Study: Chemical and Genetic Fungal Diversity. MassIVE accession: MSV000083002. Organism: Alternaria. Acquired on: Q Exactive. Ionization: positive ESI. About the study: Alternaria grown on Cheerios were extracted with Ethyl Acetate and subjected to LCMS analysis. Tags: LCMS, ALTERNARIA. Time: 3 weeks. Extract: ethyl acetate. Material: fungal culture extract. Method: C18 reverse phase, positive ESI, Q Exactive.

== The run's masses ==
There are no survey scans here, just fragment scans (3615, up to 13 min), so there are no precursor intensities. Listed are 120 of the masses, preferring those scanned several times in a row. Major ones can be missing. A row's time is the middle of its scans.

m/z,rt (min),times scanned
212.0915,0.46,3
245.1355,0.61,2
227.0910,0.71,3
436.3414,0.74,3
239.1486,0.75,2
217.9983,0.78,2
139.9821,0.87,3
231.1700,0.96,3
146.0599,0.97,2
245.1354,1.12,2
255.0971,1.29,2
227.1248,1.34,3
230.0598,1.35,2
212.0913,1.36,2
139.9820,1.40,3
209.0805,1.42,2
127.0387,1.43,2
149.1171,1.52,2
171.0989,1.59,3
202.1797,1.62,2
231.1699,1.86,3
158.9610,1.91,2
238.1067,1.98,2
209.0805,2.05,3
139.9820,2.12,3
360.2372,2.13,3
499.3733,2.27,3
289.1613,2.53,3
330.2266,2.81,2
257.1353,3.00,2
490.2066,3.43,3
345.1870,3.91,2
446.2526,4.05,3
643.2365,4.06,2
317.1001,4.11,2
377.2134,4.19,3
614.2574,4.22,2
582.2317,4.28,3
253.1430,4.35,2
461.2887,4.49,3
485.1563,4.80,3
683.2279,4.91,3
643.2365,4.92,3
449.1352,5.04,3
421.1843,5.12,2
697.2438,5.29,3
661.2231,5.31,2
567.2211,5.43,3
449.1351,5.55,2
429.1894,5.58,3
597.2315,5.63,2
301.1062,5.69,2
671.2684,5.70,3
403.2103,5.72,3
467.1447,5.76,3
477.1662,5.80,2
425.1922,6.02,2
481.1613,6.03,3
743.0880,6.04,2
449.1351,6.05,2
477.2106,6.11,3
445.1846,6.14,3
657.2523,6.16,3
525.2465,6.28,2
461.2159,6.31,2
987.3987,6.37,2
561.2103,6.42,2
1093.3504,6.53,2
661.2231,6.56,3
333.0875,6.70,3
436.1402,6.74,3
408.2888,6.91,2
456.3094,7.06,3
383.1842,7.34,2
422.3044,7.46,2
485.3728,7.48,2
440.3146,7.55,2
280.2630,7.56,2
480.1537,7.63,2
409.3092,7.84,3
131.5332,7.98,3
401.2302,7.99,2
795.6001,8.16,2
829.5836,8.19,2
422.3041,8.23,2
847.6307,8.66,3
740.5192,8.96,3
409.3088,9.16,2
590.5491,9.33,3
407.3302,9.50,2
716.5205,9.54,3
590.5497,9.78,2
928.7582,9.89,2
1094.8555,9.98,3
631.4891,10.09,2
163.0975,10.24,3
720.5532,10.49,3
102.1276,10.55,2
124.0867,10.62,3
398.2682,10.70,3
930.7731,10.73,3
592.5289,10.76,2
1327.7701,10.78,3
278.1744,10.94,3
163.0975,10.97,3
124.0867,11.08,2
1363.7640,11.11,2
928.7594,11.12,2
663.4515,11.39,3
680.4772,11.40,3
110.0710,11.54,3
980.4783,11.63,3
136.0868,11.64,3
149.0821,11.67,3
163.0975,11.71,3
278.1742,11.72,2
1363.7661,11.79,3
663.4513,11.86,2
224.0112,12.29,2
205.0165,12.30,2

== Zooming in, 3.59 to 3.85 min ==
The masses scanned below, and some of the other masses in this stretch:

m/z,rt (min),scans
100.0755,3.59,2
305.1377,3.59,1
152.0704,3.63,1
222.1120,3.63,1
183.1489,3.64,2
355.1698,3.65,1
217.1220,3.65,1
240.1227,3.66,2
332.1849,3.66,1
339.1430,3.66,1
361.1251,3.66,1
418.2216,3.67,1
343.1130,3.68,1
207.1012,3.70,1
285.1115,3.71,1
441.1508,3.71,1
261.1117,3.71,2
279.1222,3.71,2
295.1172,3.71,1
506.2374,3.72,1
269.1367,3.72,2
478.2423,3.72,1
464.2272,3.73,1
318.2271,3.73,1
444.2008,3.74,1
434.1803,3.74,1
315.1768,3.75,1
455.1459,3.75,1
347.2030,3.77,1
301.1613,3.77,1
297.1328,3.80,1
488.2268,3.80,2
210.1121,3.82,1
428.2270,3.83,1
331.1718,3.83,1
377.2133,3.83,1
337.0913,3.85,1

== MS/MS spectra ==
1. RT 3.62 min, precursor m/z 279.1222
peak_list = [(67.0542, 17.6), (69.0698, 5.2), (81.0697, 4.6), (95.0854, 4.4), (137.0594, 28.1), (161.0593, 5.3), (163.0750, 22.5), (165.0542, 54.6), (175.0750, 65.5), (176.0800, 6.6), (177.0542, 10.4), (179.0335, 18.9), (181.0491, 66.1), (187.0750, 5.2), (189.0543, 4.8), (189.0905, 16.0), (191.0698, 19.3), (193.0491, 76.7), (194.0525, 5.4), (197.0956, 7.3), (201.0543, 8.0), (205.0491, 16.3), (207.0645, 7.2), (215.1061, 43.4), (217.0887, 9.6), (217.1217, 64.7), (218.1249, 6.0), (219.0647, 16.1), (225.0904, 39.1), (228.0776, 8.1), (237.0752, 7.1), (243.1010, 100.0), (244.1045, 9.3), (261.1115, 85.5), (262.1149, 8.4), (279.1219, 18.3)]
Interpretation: Likely formula C15H18O5 ([M+H]+, ion C15H19O5+). Confidence 0.96.
Fragment ions:
67.0542 = C5H7+
69.0698 = C5H9+
81.0697 = C6H9+
95.0854 = C7H11+
137.0594 = C8H9O2+
161.0593 = C10H9O2+
163.0750 = C10H11O2+
165.0542 = C9H9O3+
175.0750 = C11H11O2+
177.0542 = C10H9O3+
179.0335 = C9H7O4+
181.0491 = C9H9O4+ (C6H10O lost)
187.0750 = C12H11O2+ (C3H8O3 lost)
189.0543 = C11H9O3+ (C4H10O2 lost)
189.0905 = C12H13O2+ (C3H6O3 lost)
191.0698 = C11H11O3+ (C4H8O2 lost)
193.0491 = C10H9O4+ (C5H10O lost)
197.0956 = C14H13O+
201.0543 = C12H9O3+
205.0491 = C11H9O4+ (C4H10O lost)
207.0645 = C11H11O4+ (C4H8O lost)
215.1061 = C14H15O2+ (CH2O2 + H2O lost)
217.1217 = C14H17O2+ (CH2O3 lost)
219.0647 = C12H11O4+ (C3H8O lost)
225.0904 = C15H13O2+ (3 H2O lost)
237.0752 = C12H13O5+ (C3H6 lost)
243.1010 = C15H15O3+ (2 H2O lost)
261.1115 = C15H17O4+ (H2O lost)
279.1219 = C15H19O5+ (precursor)

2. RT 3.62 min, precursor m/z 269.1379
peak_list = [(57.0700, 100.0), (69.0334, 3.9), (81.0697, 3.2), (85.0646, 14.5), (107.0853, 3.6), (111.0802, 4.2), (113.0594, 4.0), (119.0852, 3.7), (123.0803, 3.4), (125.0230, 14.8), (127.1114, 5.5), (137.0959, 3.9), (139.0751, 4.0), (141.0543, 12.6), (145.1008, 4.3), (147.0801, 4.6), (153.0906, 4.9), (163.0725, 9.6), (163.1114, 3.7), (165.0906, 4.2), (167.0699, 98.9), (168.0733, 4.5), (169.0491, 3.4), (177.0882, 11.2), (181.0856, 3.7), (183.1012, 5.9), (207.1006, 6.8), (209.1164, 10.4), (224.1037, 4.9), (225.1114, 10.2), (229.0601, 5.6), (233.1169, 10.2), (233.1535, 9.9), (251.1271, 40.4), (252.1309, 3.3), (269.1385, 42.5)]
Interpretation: The ion is C14H21O5+. Confidence 0.95.
Fragment ions:
57.0700 = C4H9+
85.0646 = C5H9O+
111.0802 = C7H11O+
125.0230 = C6H5O3+
127.1114 = C8H15O+
141.0543 = C7H9O3+
145.1008 = C11H13+
147.0801 = C10H11O+
153.0906 = C9H13O2+
165.0906 = C10H13O2+
167.0699 = C9H11O3+
183.1012 = C10H15O3+ (C4H6O2 lost)
207.1006 = C12H15O3+ (C2H6O2 lost)
209.1164 = C12H17O3+ (C2H4O2 lost)
225.1114 = C12H17O4+ (C2H4O lost)
233.1169 = C14H17O3+ (2 H2O lost)
251.1271 = C14H19O4+ (H2O lost)
269.1385 = C14H21O5+ (precursor)

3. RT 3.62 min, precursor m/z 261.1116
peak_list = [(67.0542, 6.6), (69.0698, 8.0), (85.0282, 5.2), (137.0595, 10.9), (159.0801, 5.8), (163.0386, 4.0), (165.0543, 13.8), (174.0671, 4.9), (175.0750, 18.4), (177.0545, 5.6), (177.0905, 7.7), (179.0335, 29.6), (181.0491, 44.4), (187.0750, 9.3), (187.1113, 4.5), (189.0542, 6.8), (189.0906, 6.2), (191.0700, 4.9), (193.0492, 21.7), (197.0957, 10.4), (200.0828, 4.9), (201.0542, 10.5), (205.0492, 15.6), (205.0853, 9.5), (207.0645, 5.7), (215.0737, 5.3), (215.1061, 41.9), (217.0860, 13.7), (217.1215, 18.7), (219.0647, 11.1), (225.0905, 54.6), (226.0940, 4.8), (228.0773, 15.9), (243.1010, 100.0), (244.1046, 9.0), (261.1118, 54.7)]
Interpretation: Elutes with scan 1, and together they fit one molecule, C15H18O5, as [M+H]+ there and [M+H-H2O]+ here. The ion is then C15H17O4+.
Fragment ions:
67.0542 = C5H7+
69.0698 = C5H9+
85.0282 = C4H5O2+
137.0595 = C8H9O2+
159.0801 = C11H11O+
163.0386 = C9H7O3+ (C6H10O lost)
165.0543 = C9H9O3+ (C6H8O lost)
175.0750 = C11H11O2+ (C4H6O2 lost)
177.0545 = C10H9O3+ (C5H8O lost)
177.0905 = C11H13O2+ (C4H4O2 lost)
179.0335 = C9H7O4+ (C6H10 lost)
181.0491 = C9H9O4+ (C6H8 lost)
187.0750 = C12H11O2+ (C3H6O2 lost)
187.1113 = C13H15O+ (C2H2O3 lost)
189.0542 = C11H9O3+ (C4H8O lost)
189.0906 = C12H13O2+ (C3H4O2 lost)
191.0700 = C11H11O3+ (C4H6O lost)
193.0492 = C10H9O4+ (C5H8 lost)
197.0957 = C14H13O+ (CH2O2 + H2O lost)
201.0542 = C12H9O3+ (C3H8O lost)
205.0492 = C11H9O4+ (C4H8 lost)
205.0853 = C12H13O3+ (C3H4O lost)
207.0645 = C11H11O4+ (C4H6 lost)
215.1061 = C14H15O2+ (CH2O2 lost)
217.0860 = C13H13O3+ (C2H4O lost)
217.1215 = C14H17O2+ (CO2 lost)
219.0647 = C12H11O4+ (C3H6 lost)
225.0905 = C15H13O2+ (2 H2O lost)
228.0773 = C14H12O3+•
243.1010 = C15H15O3+ (H2O lost)
261.1118 = C15H17O4+ (precursor)

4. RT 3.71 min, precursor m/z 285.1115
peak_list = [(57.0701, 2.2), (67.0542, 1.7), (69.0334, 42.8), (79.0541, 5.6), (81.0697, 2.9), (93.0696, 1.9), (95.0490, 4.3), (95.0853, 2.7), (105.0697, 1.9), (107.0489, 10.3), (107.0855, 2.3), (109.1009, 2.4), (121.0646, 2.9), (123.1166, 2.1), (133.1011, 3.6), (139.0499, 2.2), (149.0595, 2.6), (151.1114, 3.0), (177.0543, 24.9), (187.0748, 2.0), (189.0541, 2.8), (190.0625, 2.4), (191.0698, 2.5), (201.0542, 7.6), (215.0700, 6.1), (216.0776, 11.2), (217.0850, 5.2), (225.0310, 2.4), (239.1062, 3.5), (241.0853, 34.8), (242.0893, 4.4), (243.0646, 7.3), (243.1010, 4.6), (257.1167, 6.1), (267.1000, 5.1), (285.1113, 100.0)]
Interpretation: The ion is C17H17O4+. Confidence 1.00.
Fragment ions:
57.0701 = C4H9+
69.0334 = C4H5O+
79.0541 = C6H7+
81.0697 = C6H9+
93.0696 = C7H9+
95.0490 = C6H7O+
95.0853 = C7H11+
105.0697 = C8H9+
107.0489 = C7H7O+
107.0855 = C8H11+
121.0646 = C8H9O+
133.1011 = C10H13+
149.0595 = C9H9O2+
177.0543 = C10H9O3+
187.0748 = C12H11O2+ (C5H6O2 lost)
189.0541 = C11H9O3+ (C6H8O lost)
191.0698 = C11H11O3+ (C6H6O lost)
201.0542 = C12H9O3+ (C5H8O lost)
215.0700 = C13H11O3+ (C4H6O lost)
216.0776 = C13H12O3+•
217.0850 = C13H13O3+ (C4H4O lost)
239.1062 = C16H15O2+ (CH2O2 lost)
241.0853 = C15H13O3+ (C2H4O lost)
243.0646 = C14H11O4+ (C3H6 lost)
243.1010 = C15H15O3+ (C2H2O lost)
257.1167 = C16H17O3+ (CO lost)
267.1000 = C17H15O3+ (H2O lost)
285.1113 = C17H17O4+ (precursor)

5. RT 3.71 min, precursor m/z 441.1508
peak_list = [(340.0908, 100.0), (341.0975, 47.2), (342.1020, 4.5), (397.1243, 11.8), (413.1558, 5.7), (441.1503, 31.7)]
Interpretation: Likely formula C22H26O8 ([M+Na]+, ion C22H26NaO8+). Confidence 0.91.
Fragment ions:
340.0908 = C17H17NaO6+•
341.0975 = C17H18NaO6+
397.1243 = C20H22NaO7+ (C2H4O lost)
413.1558 = C21H26NaO7+ (CO lost)
441.1503 = C22H26NaO8+ (precursor)

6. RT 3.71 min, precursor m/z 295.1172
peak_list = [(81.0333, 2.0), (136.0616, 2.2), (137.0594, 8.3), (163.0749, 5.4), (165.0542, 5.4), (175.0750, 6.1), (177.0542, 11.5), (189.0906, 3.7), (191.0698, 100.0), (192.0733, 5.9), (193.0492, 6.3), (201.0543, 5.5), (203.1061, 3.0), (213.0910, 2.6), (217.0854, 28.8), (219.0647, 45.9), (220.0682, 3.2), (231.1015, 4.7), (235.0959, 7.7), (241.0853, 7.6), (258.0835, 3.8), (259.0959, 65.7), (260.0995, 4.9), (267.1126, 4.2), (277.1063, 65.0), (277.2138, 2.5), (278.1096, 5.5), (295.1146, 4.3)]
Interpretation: Likely formula C15H18O6 ([M+H]+, ion C15H19O6+). Confidence 0.99.
Fragment ions:
137.0594 = C8H9O2+
163.0749 = C10H11O2+
165.0542 = C9H9O3+
175.0750 = C11H11O2+
177.0542 = C10H9O3+
191.0698 = C11H11O3+
193.0492 = C10H9O4+
201.0543 = C12H9O3+
217.0854 = C13H13O3+ (C2H6O3 lost)
219.0647 = C12H11O4+ (C3H8O2 lost)
231.1015 = C14H15O3+ (CH2O2 + H2O lost)
235.0959 = C13H15O4+ (C2H4O2 lost)
241.0853 = C15H13O3+ (3 H2O lost)
259.0959 = C15H15O4+ (2 H2O lost)
277.1063 = C15H17O5+ (H2O lost)
295.1146 = C15H19O6+ (precursor)

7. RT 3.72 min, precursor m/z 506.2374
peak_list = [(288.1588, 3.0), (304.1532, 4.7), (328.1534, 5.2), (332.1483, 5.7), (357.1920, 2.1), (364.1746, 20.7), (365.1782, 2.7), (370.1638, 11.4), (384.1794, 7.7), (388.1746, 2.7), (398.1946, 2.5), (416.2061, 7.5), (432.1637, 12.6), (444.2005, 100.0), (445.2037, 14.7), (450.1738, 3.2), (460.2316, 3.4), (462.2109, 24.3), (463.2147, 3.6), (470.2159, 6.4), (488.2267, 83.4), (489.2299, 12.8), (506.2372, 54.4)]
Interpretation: Likely formula C26H35NO9 ([M+H]+, ion C26H36NO9+). Confidence 0.94.
Fragment ions:
304.1532 = C17H22NO4+
328.1534 = C19H22NO4+
332.1483 = C18H22NO5+
364.1746 = C19H26NO6+
370.1638 = C21H24NO5+
384.1794 = C22H26NO5+
416.2061 = C23H30NO6+ (C3H6O3 lost)
432.1637 = C22H26NO8+ (C4H10O lost)
444.2005 = C24H30NO7+ (C2H6O2 lost)
462.2109 = C24H32NO8+ (C2H4O lost)
470.2159 = C26H32NO7+ (2 H2O lost)
488.2267 = C26H34NO8+ (H2O lost)
506.2372 = C26H36NO9+ (precursor)

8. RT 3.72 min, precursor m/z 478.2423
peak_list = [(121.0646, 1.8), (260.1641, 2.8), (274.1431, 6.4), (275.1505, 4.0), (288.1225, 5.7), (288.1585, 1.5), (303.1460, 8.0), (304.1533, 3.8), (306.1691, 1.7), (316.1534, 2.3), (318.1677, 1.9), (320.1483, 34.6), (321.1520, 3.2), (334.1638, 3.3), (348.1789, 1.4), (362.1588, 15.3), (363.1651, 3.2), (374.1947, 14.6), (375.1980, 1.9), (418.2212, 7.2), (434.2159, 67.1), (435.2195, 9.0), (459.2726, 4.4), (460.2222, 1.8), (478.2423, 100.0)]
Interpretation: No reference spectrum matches. Ranked ion formulas (unconfirmed): C25H36NO8+ 0.60. Under C25H36NO8+: fragments: 434.2159 C23H32NO7+, 418.2212 C23H32NO6+, 374.1947 C21H28NO5+, 362.1588 C19H24NO6+, 334.1638 C18H24NO5+, 320.1483 C17H22NO5+, 304.1533 C17H22NO4+, 288.1225 C16H18NO4+, 274.1431 C16H20NO3+, 260.1641 C16H22NO2+. Losses from the precursor: C2H4O2 to 418.2212.

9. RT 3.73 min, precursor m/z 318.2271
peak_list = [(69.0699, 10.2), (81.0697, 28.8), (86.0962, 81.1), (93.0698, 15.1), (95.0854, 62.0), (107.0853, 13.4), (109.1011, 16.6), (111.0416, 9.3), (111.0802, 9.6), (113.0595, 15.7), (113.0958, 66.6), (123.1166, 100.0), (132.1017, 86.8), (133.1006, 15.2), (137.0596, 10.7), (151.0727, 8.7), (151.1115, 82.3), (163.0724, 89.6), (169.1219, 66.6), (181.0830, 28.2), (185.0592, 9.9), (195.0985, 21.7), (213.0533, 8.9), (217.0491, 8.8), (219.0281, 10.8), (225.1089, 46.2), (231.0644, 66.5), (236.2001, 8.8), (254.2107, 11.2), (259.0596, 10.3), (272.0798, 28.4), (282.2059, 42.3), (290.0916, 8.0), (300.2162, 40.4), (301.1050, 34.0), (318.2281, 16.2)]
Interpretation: Likely formula C16H31NO5 ([M+H]+, ion C16H32NO5+). Confidence 0.99. Likely class: Carboxylic acids and derivatives.
Fragment ions:
69.0699 = C5H9+
81.0697 = C6H9+
86.0962 = C5H12N+
93.0698 = C7H9+
95.0854 = C7H11+
107.0853 = C8H11+
109.1011 = C8H13+
111.0802 = C7H11O+
113.0595 = C6H9O2+
113.0958 = C7H13O+
123.1166 = C9H15+
132.1017 = C6H14NO2+
133.1006 = C10H13+
137.0596 = C8H9O2+
151.1115 = C10H15O+
169.1219 = C10H17O2+
236.2001 = C15H26NO+
254.2107 = C15H28NO2+ (CH2O2 + H2O lost)
282.2059 = C16H28NO3+ (2 H2O lost)
300.2162 = C16H30NO4+ (H2O lost)
318.2281 = C16H32NO5+ (precursor)

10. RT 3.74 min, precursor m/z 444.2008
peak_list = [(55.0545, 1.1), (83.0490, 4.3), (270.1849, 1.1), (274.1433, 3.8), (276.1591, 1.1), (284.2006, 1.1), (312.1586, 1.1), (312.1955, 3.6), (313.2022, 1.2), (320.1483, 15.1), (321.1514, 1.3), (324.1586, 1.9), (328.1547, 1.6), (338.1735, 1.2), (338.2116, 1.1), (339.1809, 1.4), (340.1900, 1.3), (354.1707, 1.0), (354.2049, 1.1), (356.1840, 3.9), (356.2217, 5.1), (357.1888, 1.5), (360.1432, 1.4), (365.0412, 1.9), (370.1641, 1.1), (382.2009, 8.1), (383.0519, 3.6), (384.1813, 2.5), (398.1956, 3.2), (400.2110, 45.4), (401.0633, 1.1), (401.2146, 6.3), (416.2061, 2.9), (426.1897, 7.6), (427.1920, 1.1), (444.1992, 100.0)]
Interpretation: The ion is C24H30NO7+. Confidence 0.97.
Fragment ions:
83.0490 = C5H7O+
274.1433 = C16H20NO3+
312.1955 = C20H26NO2+
320.1483 = C17H22NO5+
324.1586 = C20H22NO3+
356.1840 = C21H26NO4+ (C3H4O3 lost)
356.2217 = C22H30NO3+ (C2O4 lost)
382.2009 = C23H28NO4+ (CH2O3 lost)
384.1813 = C22H26NO5+ (C2H4O2 lost)
398.1956 = C23H28NO5+ (CH2O2 lost)
400.2110 = C23H30NO5+ (CO2 lost)
416.2061 = C23H30NO6+ (CO lost)
426.1897 = C24H28NO6+ (H2O lost)
444.1992 = C24H30NO7+ (precursor)

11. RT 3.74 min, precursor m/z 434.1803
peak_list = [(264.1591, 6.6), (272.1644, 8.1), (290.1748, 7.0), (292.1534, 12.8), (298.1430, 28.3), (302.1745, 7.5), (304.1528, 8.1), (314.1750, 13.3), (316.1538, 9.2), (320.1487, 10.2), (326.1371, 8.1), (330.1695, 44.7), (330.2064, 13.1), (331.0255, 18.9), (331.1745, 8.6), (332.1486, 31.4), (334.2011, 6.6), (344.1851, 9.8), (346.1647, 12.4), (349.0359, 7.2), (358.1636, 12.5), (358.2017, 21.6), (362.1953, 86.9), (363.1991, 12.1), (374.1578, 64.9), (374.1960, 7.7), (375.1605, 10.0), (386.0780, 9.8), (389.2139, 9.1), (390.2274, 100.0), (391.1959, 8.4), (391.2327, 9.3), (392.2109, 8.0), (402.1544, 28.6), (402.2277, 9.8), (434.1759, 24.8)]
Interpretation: Likely formula C22H27NO8 ([M+H]+, ion C22H28NO8+). A better scan would help confirm this. Confidence 0.81.
Fragment ions:
264.1591 = C15H22NO3+
272.1644 = C17H22NO2+
290.1748 = C17H24NO3+
292.1534 = C16H22NO4+
298.1430 = C18H20NO3+
302.1745 = C18H24NO3+
304.1528 = C17H22NO4+
314.1750 = C19H24NO3+
316.1538 = C18H22NO4+
320.1487 = C17H22NO5+
326.1371 = C19H20NO4+
330.1695 = C19H24NO4+
332.1486 = C18H22NO5+
334.2011 = C19H28NO4+ (C3O4 lost)
344.1851 = C20H26NO4+ (C2H2O4 lost)
346.1647 = C19H24NO5+ (C3H4O3 lost)
358.1636 = C20H24NO5+ (C2H4O3 lost)
362.1953 = C20H28NO5+ (C2O3 lost)
374.1578 = C20H24NO6+ (C2H4O2 lost)
402.1544 = C21H24NO7+ (CH4O lost)
434.1759 = C22H28NO8+ (precursor)

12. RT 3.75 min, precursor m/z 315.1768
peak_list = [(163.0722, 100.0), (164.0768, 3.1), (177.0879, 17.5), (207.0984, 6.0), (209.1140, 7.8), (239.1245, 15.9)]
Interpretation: The ion is C12H23N6O4+. Another ion of the same compound would help confirm this. Confidence 0.93.
Fragment ions:
163.0722 = C6H7N6+
209.1140 = C8H13N6O+
239.1245 = C9H15N6O2+ (C3H8O2 lost)

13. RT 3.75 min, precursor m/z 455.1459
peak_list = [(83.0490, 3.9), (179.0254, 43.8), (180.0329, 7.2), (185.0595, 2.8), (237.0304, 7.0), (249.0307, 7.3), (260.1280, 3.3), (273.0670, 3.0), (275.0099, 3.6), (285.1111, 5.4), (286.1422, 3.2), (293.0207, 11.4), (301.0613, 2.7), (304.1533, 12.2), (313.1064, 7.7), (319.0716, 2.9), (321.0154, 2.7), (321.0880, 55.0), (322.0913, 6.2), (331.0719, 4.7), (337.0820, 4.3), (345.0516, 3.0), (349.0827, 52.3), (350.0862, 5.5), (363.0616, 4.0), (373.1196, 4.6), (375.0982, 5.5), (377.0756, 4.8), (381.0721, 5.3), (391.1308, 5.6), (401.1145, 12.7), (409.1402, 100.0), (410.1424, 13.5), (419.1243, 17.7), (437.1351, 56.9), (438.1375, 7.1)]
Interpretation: Best ion formula, uncertain: C23H28KO7+. Another ion of the same compound would help confirm this. Confidence 0.57.
Fragment ions:
179.0254 = C11H8K+
237.0304 = C13H10KO2+
249.0307 = C14H10KO2+
285.1111 = C17H17O4+
293.0207 = C15H10KO4+
313.1064 = C18H17O5+
321.0880 = C18H18KO3+
337.0820 = C18H18KO4+
349.0827 = C19H18KO4+
373.1196 = C22H22KO3+
375.0982 = C21H20KO4+
381.0721 = C19H18KO6+ (C4H10O lost)
391.1308 = C22H24KO4+ (CH2O2 + H2O lost)
401.1145 = C23H22KO4+ (3 H2O lost)
409.1402 = C22H26KO5+ (CH2O2 lost)
419.1243 = C23H24KO5+ (2 H2O lost)
437.1351 = C23H26KO6+ (H2O lost)

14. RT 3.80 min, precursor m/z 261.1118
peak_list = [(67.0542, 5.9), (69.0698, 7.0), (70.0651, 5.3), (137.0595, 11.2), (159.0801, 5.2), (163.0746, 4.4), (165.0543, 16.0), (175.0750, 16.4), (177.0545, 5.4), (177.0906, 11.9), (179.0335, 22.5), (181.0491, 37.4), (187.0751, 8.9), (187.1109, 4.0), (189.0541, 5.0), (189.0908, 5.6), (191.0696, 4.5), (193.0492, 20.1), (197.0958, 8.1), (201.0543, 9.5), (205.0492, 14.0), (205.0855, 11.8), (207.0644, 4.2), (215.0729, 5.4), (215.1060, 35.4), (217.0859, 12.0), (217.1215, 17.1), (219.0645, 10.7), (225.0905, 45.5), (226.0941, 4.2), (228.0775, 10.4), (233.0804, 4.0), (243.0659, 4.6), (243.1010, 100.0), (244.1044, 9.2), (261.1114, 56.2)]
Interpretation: Appears at about the same time as scan 1, and the two masses fit one molecule, C15H18O5, as [M+H]+ there and [M+H-H2O]+ here. So this ion is probably C15H17O4+.
Fragment ions:
67.0542 = C5H7+
69.0698 = C5H9+
137.0595 = C8H9O2+
159.0801 = C11H11O+
163.0746 = C10H11O2+ (C5H6O2 lost)
165.0543 = C9H9O3+ (C6H8O lost)
175.0750 = C11H11O2+ (C4H6O2 lost)
177.0545 = C10H9O3+ (C5H8O lost)
177.0906 = C11H13O2+ (C4H4O2 lost)
179.0335 = C9H7O4+ (C6H10 lost)
181.0491 = C9H9O4+ (C6H8 lost)
187.0751 = C12H11O2+ (C3H6O2 lost)
187.1109 = C13H15O+ (C2H2O3 lost)
189.0541 = C11H9O3+ (C4H8O lost)
189.0908 = C12H13O2+ (C3H4O2 lost)
191.0696 = C11H11O3+ (C4H6O lost)
193.0492 = C10H9O4+ (C5H8 lost)
197.0958 = C14H13O+ (CH2O2 + H2O lost)
201.0543 = C12H9O3+ (C3H8O lost)
205.0492 = C11H9O4+ (C4H8 lost)
205.0855 = C12H13O3+ (C3H4O lost)
207.0644 = C11H11O4+ (C4H6 lost)
215.1060 = C14H15O2+ (CH2O2 lost)
217.0859 = C13H13O3+ (C2H4O lost)
217.1215 = C14H17O2+ (CO2 lost)
219.0645 = C12H11O4+ (C3H6 lost)
225.0905 = C15H13O2+ (2 H2O lost)
228.0775 = C14H12O3+•
243.1010 = C15H15O3+ (H2O lost)
261.1114 = C15H17O4+ (precursor)

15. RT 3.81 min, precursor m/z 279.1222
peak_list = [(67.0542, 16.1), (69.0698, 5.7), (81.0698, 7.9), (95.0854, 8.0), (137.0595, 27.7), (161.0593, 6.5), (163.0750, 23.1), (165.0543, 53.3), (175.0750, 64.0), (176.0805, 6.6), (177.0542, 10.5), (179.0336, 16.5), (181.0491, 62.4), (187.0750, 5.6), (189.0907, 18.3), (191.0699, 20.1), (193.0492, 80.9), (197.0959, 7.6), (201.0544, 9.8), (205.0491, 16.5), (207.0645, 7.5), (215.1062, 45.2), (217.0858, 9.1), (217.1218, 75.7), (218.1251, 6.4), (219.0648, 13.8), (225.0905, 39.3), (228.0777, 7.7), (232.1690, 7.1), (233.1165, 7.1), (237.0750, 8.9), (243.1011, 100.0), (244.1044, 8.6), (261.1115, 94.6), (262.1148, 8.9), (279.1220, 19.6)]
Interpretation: The ion is C15H19O5+. Confidence 1.00.
Fragment ions:
67.0542 = C5H7+
69.0698 = C5H9+
81.0698 = C6H9+
95.0854 = C7H11+
137.0595 = C8H9O2+
161.0593 = C10H9O2+
163.0750 = C10H11O2+
165.0543 = C9H9O3+
175.0750 = C11H11O2+
177.0542 = C10H9O3+
179.0336 = C9H7O4+
181.0491 = C9H9O4+ (C6H10O lost)
187.0750 = C12H11O2+ (C3H8O3 lost)
189.0907 = C12H13O2+ (C3H6O3 lost)
191.0699 = C11H11O3+ (C4H8O2 lost)
193.0492 = C10H9O4+ (C5H10O lost)
197.0959 = C14H13O+
201.0544 = C12H9O3+
205.0491 = C11H9O4+ (C4H10O lost)
207.0645 = C11H11O4+ (C4H8O lost)
215.1062 = C14H15O2+ (CH2O2 + H2O lost)
217.0858 = C13H13O3+ (C2H6O2 lost)
217.1218 = C14H17O2+ (CH2O3 lost)
219.0648 = C12H11O4+ (C3H8O lost)
225.0905 = C15H13O2+ (3 H2O lost)
233.1165 = C14H17O3+ (CH2O2 lost)
237.0750 = C12H13O5+ (C3H6 lost)
243.1011 = C15H15O3+ (2 H2O lost)
261.1115 = C15H17O4+ (H2O lost)
279.1220 = C15H19O5+ (precursor)

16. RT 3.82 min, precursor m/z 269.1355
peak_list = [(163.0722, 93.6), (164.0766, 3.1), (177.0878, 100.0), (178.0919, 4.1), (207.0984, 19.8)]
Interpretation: Best ion formula, uncertain: C12H22NaO5+. Another ion of the same compound would help confirm this. Confidence 0.87.
Fragment ions:
163.0722 = C8H12NaO2+
177.0878 = C9H14NaO2+ (C3H8O3 lost)
207.0984 = C10H16NaO3+ (C2H6O2 lost)

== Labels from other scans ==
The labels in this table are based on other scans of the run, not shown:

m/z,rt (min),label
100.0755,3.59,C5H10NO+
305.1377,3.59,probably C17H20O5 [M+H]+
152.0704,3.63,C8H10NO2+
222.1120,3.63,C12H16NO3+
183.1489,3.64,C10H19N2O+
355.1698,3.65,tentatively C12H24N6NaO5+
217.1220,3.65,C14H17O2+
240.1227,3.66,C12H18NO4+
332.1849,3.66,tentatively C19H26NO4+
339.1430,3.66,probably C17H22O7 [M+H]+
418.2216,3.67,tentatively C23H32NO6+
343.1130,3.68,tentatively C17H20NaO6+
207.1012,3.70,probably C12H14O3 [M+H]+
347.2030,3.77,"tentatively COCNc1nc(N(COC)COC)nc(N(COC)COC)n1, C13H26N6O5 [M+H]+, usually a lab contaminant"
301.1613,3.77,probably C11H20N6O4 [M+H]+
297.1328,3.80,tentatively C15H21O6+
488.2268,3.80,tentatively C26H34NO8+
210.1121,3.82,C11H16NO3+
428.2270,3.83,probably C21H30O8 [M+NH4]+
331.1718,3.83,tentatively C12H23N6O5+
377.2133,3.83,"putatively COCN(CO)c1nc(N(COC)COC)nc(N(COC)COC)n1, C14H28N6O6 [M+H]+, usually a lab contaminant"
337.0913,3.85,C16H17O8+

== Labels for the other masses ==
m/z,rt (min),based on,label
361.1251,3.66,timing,probably [M+Na]+ of the molecule that gives 339.1430 (C17H22O7)
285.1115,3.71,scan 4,C17H17O4+
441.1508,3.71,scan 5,probably C22H26O8 [M+Na]+
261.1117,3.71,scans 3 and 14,C15H17O4+
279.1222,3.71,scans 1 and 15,probably C15H18O5 [M+H]+
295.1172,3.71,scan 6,probably C15H18O6 [M+H]+
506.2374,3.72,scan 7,probably C26H35NO9 [M+H]+
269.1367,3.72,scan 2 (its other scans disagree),C14H21O5+
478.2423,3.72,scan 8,unknown
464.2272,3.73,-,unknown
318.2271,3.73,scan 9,probably C16H31NO5 [M+H]+
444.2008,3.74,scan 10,C24H30NO7+
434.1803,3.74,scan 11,probably C22H27NO8 [M+H]+
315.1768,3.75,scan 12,probably C12H23N6O4+
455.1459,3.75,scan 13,tentatively C23H28KO7+

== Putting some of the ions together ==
- At 3.66 min, 2 masses probably come from one molecule, C17H22O7: 339.1430 [M+H]+ and 361.1251 [M+Na]+.